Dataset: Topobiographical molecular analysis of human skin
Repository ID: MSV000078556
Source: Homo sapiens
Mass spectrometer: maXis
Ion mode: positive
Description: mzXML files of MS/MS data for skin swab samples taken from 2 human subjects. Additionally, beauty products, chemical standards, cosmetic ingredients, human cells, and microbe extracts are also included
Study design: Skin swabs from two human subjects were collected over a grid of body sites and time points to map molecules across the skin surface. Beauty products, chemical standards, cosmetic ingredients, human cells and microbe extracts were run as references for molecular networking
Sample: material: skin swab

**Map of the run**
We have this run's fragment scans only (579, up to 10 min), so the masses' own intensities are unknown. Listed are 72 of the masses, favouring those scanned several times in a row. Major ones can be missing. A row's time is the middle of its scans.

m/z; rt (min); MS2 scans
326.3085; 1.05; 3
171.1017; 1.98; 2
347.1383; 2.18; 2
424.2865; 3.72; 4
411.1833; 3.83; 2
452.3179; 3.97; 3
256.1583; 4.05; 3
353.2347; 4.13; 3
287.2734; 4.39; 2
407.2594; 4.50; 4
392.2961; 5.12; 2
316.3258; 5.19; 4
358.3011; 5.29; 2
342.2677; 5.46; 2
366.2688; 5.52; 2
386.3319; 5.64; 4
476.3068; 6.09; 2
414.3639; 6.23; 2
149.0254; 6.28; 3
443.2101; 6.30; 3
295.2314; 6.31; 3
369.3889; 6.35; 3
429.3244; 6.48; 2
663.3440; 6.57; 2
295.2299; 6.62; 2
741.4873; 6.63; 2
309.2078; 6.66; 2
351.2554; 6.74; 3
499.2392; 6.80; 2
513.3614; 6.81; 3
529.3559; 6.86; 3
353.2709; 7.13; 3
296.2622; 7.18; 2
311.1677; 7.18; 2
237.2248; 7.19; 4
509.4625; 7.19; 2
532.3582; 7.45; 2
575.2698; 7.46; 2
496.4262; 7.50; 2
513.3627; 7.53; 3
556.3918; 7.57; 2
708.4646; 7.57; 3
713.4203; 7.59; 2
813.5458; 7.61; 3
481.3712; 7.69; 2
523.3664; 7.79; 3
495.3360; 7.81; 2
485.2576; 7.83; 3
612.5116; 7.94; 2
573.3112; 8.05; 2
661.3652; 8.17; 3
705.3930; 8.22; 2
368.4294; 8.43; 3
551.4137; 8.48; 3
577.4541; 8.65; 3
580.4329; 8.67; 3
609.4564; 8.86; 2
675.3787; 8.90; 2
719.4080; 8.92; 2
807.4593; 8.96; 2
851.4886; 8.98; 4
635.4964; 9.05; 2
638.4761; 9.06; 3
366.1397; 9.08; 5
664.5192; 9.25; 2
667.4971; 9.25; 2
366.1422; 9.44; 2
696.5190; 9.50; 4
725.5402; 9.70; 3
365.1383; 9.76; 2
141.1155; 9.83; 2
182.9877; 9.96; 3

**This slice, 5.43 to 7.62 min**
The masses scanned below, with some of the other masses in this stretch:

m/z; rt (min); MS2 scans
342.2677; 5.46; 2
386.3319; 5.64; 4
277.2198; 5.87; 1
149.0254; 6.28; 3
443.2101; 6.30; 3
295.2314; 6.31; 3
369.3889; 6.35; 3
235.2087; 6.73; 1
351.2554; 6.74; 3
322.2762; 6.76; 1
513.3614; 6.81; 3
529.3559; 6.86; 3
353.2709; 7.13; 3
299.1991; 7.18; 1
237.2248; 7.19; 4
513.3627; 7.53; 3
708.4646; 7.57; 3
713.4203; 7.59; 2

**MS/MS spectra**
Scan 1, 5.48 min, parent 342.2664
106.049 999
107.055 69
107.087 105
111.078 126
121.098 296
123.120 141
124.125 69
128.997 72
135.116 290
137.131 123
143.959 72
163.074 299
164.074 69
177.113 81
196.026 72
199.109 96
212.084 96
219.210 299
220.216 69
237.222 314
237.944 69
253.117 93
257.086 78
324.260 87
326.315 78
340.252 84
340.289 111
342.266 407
Best ion formula, uncertain: C19H36NO4+.
Peaks: 342.266 = C19H36NO4+ precursor; 237.222 = C16H29O+; 219.210 = C16H27+; 163.074 = C10H11O2+; 137.131 = C10H17+; 135.116 = C10H15+; 111.078 = C7H11O+; 107.087 = C8H11+; 106.049 = C3H8NO3+

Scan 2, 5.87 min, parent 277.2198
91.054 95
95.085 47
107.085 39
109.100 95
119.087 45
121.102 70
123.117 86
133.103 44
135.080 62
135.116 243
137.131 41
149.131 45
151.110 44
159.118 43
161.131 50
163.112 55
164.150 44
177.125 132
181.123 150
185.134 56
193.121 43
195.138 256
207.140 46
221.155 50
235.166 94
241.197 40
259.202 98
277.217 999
Best ion formula, uncertain: C18H29O2+.
Peaks: 277.217 = C18H29O2+ precursor; 259.202 = C18H27O+; 235.166 = C15H23O2+; 221.155 = C14H21O2+; 195.138 = C12H19O2+; 193.121 = C12H17O2+; 181.123 = C11H17O2+; 177.125 = C12H17O+; 163.112 = C11H15O+; 161.131 = C12H17+; 159.118 = C12H15+; 151.110 = C10H15O+; 149.131 = C11H17+; 137.131 = C10H17+; 135.116 = C10H15+; 135.080 = C9H11O+; 123.117 = C9H15+; 121.102 = C9H13+; 109.100 = C8H13+; 107.085 = C8H11+; 95.085 = C7H11+; 91.054 = C7H7+

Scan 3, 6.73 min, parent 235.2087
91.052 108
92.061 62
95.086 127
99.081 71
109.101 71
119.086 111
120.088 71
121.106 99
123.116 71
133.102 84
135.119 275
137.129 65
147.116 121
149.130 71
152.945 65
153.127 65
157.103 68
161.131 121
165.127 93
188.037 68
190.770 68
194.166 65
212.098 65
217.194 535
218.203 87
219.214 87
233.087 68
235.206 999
Best ion formula, uncertain: C16H27O+.
Peaks: 235.206 = C16H27O+ precursor; 217.194 = C16H25+; 165.127 = C11H17O+; 161.131 = C12H17+; 153.127 = C10H17O+; 149.130 = C11H17+; 147.116 = C11H15+; 133.102 = C10H13+; 123.116 = C9H15+; 119.086 = C9H11+; 109.101 = C8H13+; 99.081 = C6H11O+; 95.086 = C7H11+; 91.052 = C7H7+

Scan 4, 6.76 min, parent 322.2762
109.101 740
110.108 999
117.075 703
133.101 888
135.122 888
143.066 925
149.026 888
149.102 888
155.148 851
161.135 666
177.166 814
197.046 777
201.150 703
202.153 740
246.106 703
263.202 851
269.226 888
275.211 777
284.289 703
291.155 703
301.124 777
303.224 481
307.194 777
Best ion formula, uncertain: C20H36NO2+.

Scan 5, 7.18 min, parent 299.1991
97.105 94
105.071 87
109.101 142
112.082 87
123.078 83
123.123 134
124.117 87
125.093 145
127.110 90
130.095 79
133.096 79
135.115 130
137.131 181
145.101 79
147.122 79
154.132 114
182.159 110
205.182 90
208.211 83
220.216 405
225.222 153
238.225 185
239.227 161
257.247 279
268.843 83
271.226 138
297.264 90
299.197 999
Best ion formula, uncertain: C18H28NaO2+. This ion alone may not settle the call.

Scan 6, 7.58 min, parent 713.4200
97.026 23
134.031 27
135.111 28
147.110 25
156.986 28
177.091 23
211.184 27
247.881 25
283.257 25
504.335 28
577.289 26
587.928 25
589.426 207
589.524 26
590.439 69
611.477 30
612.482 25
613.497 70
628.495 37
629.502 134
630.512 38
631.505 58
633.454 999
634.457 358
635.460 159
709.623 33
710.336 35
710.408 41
[M+Na]+ of C32H66O13S; a weak lead is CCCCCCCCCCCCCCOCCOCCOCCOCCOCCOCCOCCOCCOCCOS(=O)(=O)O or something close to it.
Peaks: 633.454 = C32H66NaO10+; 589.426 = C30H62NaO9+

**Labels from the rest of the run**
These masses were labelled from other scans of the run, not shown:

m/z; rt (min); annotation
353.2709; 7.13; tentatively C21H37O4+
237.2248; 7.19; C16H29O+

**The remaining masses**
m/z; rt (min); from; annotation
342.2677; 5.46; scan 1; tentatively C19H36NO4+
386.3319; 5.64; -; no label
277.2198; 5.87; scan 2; tentatively C18H29O2+
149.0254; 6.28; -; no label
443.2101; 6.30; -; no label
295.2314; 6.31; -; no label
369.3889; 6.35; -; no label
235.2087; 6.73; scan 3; tentatively C16H27O+
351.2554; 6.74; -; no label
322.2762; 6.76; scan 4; tentatively C20H36NO2+
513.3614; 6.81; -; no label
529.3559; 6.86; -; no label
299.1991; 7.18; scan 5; tentatively C18H28NaO2+
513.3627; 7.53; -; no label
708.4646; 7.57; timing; probably [M+NH4]+ of the molecule that gives 713.4203 (C32H66O13S), usually a lab contaminant
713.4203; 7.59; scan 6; tentatively CCCCCCCCCCCCCCOCCOCCOCCOCCOCCOCCOCCOCCOCCOS(=O)(=O)O or an isomer, C32H66O13S [M+Na]+, usually a lab contaminant

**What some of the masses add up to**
- At 7.59 min, 2 masses probably come from one molecule, tentatively CCCCCCCCCCCCCCOCCOCCOCCOCCOCCOCCOCCOCCOCCOS(=O)(=O)O or an isomer (C32H66O13S), usually a lab contaminant: 713.4203 [M+Na]+ and 708.4646 [M+NH4]+.